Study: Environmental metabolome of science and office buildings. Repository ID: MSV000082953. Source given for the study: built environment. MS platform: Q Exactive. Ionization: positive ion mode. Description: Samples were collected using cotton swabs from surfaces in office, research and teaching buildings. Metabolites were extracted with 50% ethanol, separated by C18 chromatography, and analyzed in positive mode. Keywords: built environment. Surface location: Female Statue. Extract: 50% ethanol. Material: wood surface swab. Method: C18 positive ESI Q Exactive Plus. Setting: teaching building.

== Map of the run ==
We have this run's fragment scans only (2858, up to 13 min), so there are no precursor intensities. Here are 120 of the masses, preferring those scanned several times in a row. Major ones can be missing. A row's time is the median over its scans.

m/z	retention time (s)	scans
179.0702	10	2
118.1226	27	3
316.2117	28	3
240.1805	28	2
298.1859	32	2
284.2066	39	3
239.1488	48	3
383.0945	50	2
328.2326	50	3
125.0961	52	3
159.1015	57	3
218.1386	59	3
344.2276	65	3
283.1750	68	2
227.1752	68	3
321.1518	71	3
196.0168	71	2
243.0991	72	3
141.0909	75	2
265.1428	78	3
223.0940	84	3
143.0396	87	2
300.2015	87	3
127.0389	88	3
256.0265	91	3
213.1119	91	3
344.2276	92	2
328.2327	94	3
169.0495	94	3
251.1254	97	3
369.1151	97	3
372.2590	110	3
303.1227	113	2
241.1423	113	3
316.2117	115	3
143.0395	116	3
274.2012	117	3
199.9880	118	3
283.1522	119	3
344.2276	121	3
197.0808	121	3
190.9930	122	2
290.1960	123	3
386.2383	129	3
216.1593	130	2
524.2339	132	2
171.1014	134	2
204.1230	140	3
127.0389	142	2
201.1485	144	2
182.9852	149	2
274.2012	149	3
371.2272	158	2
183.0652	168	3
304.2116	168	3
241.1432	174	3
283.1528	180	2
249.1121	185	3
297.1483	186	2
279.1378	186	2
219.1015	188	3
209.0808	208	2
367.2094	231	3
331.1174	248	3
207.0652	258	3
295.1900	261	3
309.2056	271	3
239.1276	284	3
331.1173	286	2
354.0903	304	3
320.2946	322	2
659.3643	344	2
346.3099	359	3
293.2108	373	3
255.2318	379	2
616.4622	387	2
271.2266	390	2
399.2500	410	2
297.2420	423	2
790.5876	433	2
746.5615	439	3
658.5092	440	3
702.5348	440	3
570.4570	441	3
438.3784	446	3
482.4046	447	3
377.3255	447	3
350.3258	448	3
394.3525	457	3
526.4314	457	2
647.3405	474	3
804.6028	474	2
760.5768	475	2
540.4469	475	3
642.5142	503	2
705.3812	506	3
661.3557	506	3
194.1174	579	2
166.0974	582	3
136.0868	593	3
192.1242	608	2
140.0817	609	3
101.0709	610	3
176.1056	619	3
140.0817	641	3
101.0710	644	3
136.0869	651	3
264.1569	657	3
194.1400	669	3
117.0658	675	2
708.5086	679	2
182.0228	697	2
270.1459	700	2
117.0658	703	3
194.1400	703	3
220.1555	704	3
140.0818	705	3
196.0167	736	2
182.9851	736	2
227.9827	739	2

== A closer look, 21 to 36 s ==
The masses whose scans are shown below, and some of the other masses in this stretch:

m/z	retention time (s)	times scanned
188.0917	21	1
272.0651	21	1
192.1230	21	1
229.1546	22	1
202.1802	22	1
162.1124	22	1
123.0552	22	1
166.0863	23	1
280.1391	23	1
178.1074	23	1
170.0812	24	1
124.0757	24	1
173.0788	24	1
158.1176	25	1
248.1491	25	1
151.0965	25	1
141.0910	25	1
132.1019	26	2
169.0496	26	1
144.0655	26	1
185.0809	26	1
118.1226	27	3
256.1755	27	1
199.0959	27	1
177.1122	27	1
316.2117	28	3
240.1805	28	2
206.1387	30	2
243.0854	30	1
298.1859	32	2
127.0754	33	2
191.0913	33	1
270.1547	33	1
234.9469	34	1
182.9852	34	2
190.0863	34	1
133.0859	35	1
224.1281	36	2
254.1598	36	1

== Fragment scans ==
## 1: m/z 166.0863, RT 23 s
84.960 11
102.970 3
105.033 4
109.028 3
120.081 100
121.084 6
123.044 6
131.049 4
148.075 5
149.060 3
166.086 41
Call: Composition C9H12NO2+; not identified further.
Peaks:
120.081: C8H10N+
123.044: C7H7O2+
148.075: C9H10NO+
166.086: C9H12NO2+ (precursor)

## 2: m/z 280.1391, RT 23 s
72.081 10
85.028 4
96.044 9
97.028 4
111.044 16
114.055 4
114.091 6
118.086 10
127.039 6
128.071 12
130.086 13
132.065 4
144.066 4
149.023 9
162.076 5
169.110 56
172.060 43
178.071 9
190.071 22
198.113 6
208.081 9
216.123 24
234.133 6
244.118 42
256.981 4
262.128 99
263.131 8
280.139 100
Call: Ion C11H22NO7+, likely [M+H]+ of C11H21NO7; structure open.
Structure candidates for C11H21NO7 [M+H]+, most likely first:
14% N-(1-Deoxy-1-fructosyl)valine, CC(C)C(NCC1(O)OC(CO)C(O)C1O)C(=O)O
14% CC(C)C(NCC(=O)C(O)C(O)C(O)CO)C(=O)O
12% N-(1-deoxy-fructopyranos-1-yl)-valine betaine, CC(C)C(NCC1(O)OCC(O)C(O)C1O)C(=O)O
5% Fructosyl valine, CC(C)C(NC1(CO)OC(CO)C(O)C1O)C(=O)O
55% not listed
Peaks:
72.081: C4H10N+
85.028: C4H5O2+
96.044: C5H6NO+
97.028: C5H5O2+
111.044: C6H7O2+
114.055: C5H8NO2+
114.091: C6H12NO+
118.086: C5H12NO2+
127.039: C6H7O3+
128.071: C6H10NO2+
130.086: C6H12NO2+
132.065: C5H10NO3+
144.066: C6H10NO3+
149.023: C8H5O3+
162.076: C6H12NO4+
178.071: C6H12NO5+
190.071: C7H12NO5+
198.113: C10H16NO3+
208.081: C7H14NO6+
216.123: C10H18NO4+
234.133: C10H20NO5+
244.118: C11H18NO5+
262.128: C11H20NO6+
280.139: C11H22NO7+ (precursor)

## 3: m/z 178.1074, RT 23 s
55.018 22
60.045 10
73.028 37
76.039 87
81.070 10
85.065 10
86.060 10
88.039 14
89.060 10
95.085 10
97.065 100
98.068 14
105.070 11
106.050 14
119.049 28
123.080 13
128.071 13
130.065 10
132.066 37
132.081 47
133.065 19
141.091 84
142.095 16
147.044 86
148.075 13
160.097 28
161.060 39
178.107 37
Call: Ion C7H16NO4+, likely [M+H]+ of C7H15NO4; structure open.

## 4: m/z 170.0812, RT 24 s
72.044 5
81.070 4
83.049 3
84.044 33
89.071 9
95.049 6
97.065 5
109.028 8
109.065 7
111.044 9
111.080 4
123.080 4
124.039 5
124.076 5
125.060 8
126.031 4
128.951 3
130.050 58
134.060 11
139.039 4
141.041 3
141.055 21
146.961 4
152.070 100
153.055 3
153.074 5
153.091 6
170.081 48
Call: Composition C8H12NO3+; not identified further.
Peaks:
72.044: C3H6NO+
81.070: C6H9+
84.044: C4H6NO+
95.049: C6H7O+
97.065: C6H9O+
109.028: C6H5O2+
109.065: C7H9O+
111.044: C6H7O2+
111.080: C7H11O+
124.039: C6H6NO2+
124.076: C7H10NO+
125.060: C7H9O2+
130.050: C5H8NO3+
134.060: C8H8NO+
139.039: C7H7O3+
141.055: C7H9O3+
152.070: C8H10NO2+
170.081: C8H12NO3+ (precursor)

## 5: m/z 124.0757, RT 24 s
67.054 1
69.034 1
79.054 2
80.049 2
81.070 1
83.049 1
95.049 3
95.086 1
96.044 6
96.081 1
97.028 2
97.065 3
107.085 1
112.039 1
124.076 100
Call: Composition C7H10NO+; not identified further.
Peaks:
67.054: C5H7+
69.034: C4H5O+
79.054: C6H7+
80.049: C5H6N+
81.070: C6H9+
83.049: C5H7O+
95.049: C6H7O+
96.044: C5H6NO+
96.081: C6H10N+
97.065: C6H9O+
124.076: C7H10NO+ (precursor)

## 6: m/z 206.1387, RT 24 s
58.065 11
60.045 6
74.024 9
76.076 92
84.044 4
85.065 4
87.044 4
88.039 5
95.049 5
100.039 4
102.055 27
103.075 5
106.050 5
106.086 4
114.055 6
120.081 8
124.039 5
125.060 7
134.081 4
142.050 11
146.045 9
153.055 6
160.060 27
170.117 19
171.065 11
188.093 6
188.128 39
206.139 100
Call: C9H19NO4, [M+H]+: Dexpanthenol or an isomer (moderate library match). CC(C)(CO)C(O)C(=O)NCCCO. Class: Lipids and lipid-like molecules > Fatty Acyls.
Peaks:
58.065: C3H8N+
74.024: C2H4NO2+
76.076: C3H10NO+
84.044: C4H6NO+
85.065: C5H9O+
95.049: C6H7O+
102.055: C4H8NO2+
103.075: C5H11O2+
170.117: C9H16NO2+
188.128: C9H18NO3+
206.139: C9H20NO4+ (precursor)

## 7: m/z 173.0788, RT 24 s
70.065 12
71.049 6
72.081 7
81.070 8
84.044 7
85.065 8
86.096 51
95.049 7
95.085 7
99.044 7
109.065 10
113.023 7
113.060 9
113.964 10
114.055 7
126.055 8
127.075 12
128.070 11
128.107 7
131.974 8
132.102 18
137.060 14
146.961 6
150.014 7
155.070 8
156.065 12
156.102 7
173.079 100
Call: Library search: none. No confident formula. Low-mass fragments fit 155.070 C8H11O3+, 128.070 C6H10NO2+, 127.075 C7H11O2+, 126.055 C6H8NO2+, 114.055 C5H8NO2+, 113.060 C6H9O2+, 113.023 C5H5O3+, 99.044 C5H7O2+, 70.065 C4H8N+.

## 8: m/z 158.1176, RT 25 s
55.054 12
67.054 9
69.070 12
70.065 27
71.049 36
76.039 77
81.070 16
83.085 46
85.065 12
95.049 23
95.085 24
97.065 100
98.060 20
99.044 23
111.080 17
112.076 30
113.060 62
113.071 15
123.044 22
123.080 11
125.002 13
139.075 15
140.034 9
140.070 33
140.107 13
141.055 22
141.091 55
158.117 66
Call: Composition C8H16NO2+; not identified further.
Peaks:
55.054: C4H7+
67.054: C5H7+
69.070: C5H9+
70.065: C4H8N+
71.049: C4H7O+
76.039: C2H6NO2+
81.070: C6H9+
83.085: C6H11+
85.065: C5H9O+
95.049: C6H7O+
95.085: C7H11+
97.065: C6H9O+
98.060: C5H8NO+
99.044: C5H7O2+
111.080: C7H11O+
112.076: C6H10NO+
113.060: C6H9O2+
123.080: C8H11O+
140.107: C8H14NO+
141.091: C8H13O2+
158.117: C8H16NO2+ (precursor)

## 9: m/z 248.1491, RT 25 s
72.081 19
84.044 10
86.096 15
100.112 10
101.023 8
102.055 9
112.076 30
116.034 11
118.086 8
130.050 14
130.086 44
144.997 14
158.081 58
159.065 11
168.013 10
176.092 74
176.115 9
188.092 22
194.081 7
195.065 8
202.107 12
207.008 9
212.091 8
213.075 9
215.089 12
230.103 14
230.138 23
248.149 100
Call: Ion C11H22NO5+, likely [M+H]+ of C11H21NO5; structure open. Class: Carboxylic acids and derivatives.
Peaks:
72.081: C4H10N+
84.044: C4H6NO+
86.096: C5H12N+
100.112: C6H14N+
101.023: C4H5O3+
102.055: C4H8NO2+
112.076: C6H10NO+
116.034: C4H6NO3+
118.086: C5H12NO2+
130.050: C5H8NO3+
130.086: C6H12NO2+
158.081: C7H12NO3+
159.065: C7H11O4+
176.092: C7H14NO4+
188.092: C8H14NO4+
202.107: C9H16NO4+
230.138: C11H20NO4+
248.149: C11H22NO5+ (precursor)

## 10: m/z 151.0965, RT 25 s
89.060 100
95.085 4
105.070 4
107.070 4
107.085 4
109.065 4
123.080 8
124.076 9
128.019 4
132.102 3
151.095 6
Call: [M+H]+ of C6H14O4, probably Triethylene glycol, OCCOCCOCCO. Class: Organooxygen compounds.
Structure candidates for C6H14O4 [M+H]+, most likely first:
78% Triethylene glycol, OCCOCCOCCO
22% not listed
Peaks:
89.060: C4H9O2+
107.070: C4H11O3+
151.095: C6H15O4+ (precursor)

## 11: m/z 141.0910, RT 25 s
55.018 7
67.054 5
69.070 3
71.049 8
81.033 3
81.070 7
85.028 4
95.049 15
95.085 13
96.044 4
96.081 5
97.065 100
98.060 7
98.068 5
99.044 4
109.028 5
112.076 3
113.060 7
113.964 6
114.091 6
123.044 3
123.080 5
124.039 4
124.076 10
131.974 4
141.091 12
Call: Composition C8H13O2+; not identified further.
Peaks:
55.018: C3H3O+
67.054: C5H7+
71.049: C4H7O+
81.070: C6H9+
95.049: C6H7O+
95.085: C7H11+
97.065: C6H9O+
99.044: C5H7O2+
113.060: C6H9O2+
123.080: C8H11O+
141.091: C8H13O2+ (precursor)

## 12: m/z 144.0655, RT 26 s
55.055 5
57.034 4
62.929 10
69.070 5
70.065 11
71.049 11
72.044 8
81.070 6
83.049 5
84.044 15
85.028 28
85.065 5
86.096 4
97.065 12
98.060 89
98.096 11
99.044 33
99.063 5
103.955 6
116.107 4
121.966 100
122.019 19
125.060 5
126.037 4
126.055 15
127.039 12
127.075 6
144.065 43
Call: Composition C6H10NO3+; not identified further.
Peaks:
55.055: C4H7+
69.070: C5H9+
70.065: C4H8N+
71.049: C4H7O+
72.044: C3H6NO+
83.049: C5H7O+
84.044: C4H6NO+
85.028: C4H5O2+
85.065: C5H9O+
98.060: C5H8NO+
99.044: C5H7O2+
126.055: C6H8NO2+
127.039: C6H7O3+
144.065: C6H10NO3+ (precursor)

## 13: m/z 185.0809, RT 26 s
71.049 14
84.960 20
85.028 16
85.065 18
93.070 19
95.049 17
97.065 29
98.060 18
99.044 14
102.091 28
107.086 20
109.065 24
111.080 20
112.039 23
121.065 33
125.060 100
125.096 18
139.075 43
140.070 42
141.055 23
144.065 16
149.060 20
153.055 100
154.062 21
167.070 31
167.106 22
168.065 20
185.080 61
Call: Formula C9H12O4 ([M+H]+), rings plus double bonds: 4. No structure assigned.
Peaks:
71.049: C4H7O+
85.028: C4H5O2+
85.065: C5H9O+
93.070: C7H9+
95.049: C6H7O+
97.065: C6H9O+
99.044: C5H7O2+
107.086: C8H11+
109.065: C7H9O+
111.080: C7H11O+
121.065: C8H9O+
125.060: C7H9O2+
139.075: C8H11O2+
141.055: C7H9O3+
149.060: C9H9O2+
153.055: C8H9O3+
154.062: C8H10O3+•
167.070: C9H11O3+
185.080: C9H13O4+ (precursor)

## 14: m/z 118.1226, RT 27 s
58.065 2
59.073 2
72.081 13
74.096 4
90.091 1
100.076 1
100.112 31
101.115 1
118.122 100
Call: Composition C6H16NO+; not identified further.
Peaks:
58.065: C3H8N+
72.081: C4H10N+
74.096: C4H12N+
90.091: C4H12NO+
100.112: C6H14N+
118.122: C6H16NO+ (precursor)

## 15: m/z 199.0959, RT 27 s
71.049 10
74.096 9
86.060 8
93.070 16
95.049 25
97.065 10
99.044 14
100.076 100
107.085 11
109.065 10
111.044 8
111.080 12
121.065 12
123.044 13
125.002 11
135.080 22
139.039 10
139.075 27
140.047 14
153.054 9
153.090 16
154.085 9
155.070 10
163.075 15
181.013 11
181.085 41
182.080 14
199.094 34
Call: Tentative composition C10H15O4+. This scan alone may not settle the call.
Peaks:
71.049: C4H7O+
93.070: C7H9+
95.049: C6H7O+
97.065: C6H9O+
99.044: C5H7O2+
107.085: C8H11+
109.065: C7H9O+
111.044: C6H7O2+
111.080: C7H11O+
121.065: C8H9O+
123.044: C7H7O2+
135.080: C9H11O+
139.039: C7H7O3+
139.075: C8H11O2+
140.047: C7H8O3+•
153.054: C8H9O3+
153.090: C9H13O2+
155.070: C8H11O3+
163.075: C10H11O2+
181.085: C10H13O3+

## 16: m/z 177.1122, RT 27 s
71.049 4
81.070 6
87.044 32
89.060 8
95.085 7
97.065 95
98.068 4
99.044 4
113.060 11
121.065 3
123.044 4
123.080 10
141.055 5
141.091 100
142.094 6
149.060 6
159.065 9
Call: Ion C8H17O4+, likely [M+H]+ of C8H16O4; structure open.
Structure candidates for C8H16O4 [M+H]+, most likely first:
8% CC(O)C1(O)CCC(O)OC1C (in silico)
4% 2,3-Dihydropyrenophorolic acid, CC(O)CCC(O)CCC(=O)O
88% not listed
Peaks:
81.070: C6H9+
87.044: C4H7O2+
89.060: C4H9O2+
95.085: C7H11+
97.065: C6H9O+
113.060: C6H9O2+
123.080: C8H11O+
141.091: C8H13O2+

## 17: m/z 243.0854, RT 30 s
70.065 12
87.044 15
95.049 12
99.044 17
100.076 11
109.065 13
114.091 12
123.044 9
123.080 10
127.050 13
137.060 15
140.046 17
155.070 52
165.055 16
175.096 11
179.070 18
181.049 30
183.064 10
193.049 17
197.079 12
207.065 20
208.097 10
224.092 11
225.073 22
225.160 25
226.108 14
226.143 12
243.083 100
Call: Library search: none. No confident formula. Precursor loses 2 H2O to 207.065, CH2O2 to 197.079, C2H4O2 to 183.064, CH2O2 + H2O to 179.070. Low-mass fragments fit 155.070 C8H11O3+, 137.060 C8H9O2+, 127.050 C5H7N2O2+, 123.080 C8H11O+, 123.044 C7H7O2+, 109.065 C7H9O+, 100.076 C5H10NO+, 99.044 C5H7O2+, 95.049 C6H7O+, 87.044 C4H7O2+, 70.065 C4H8N+.

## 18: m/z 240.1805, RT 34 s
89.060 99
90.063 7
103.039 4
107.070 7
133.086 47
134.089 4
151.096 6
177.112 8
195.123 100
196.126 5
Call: [M+NH4]+ of C10H22O5, probably 3,6,9,12-Tetraoxatetradecan-1-ol, CCOCCOCCOCCOCCO. Class: Organooxygen compounds.
Structure candidates for C10H22O5 [M+NH4]+, most likely first:
73% 3,6,9,12-Tetraoxatetradecan-1-ol, CCOCCOCCOCCOCCO
27% not listed
Peaks:
89.060: C4H9O2+
107.070: C4H11O3+
151.096: C6H15O4+
177.112: C8H17O4+
195.123: C8H19O5+

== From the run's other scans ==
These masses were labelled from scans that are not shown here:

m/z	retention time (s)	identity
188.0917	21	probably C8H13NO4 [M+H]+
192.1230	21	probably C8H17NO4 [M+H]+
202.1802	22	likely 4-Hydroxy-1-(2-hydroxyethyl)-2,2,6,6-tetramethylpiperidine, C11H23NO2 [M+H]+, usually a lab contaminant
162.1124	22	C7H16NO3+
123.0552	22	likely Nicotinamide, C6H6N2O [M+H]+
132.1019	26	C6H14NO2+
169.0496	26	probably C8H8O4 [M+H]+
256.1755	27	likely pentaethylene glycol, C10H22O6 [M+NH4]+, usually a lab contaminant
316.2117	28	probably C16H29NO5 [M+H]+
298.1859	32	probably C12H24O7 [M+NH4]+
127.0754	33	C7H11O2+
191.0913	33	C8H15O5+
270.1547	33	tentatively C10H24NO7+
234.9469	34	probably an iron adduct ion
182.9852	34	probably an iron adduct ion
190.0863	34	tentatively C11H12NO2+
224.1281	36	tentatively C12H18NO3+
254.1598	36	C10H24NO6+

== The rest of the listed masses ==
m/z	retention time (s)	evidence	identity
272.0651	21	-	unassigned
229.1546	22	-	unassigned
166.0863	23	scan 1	C9H12NO2+
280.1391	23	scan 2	probably C11H21NO7 [M+H]+
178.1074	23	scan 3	probably C7H15NO4 [M+H]+
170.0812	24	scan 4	C8H12NO3+
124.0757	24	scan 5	C7H10NO+
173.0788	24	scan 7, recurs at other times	unassigned (perhaps background, or a peak's tail)
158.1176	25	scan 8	C8H16NO2+
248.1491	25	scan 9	probably C11H21NO5 [M+H]+
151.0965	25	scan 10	likely Triethylene glycol, C6H14O4 [M+H]+, usually a lab contaminant
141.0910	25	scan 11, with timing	probably [M+H-2H2O]+ of the molecule that gives 177.1122 (C8H16O4)
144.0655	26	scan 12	C6H10NO3+
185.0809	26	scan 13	probably C9H12O4 [M+H]+
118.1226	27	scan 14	C6H16NO+
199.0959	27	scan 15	tentatively C10H15O4+
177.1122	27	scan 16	probably C8H16O4 [M+H]+
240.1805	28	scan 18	likely 3,6,9,12-Tetraoxatetradecan-1-ol, C10H22O5 [M+NH4]+, usually a lab contaminant
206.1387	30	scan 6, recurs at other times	tentatively Dexpanthenol or an isomer, C9H19NO4 [M+H]+ (perhaps background, or a peak's tail)
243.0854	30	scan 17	unassigned
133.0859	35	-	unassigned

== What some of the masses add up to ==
- At 27 s, 2 masses probably come from one molecule, C8H16O4: 177.1122 [M+H]+ and 141.0910 [M+H-2H2O]+.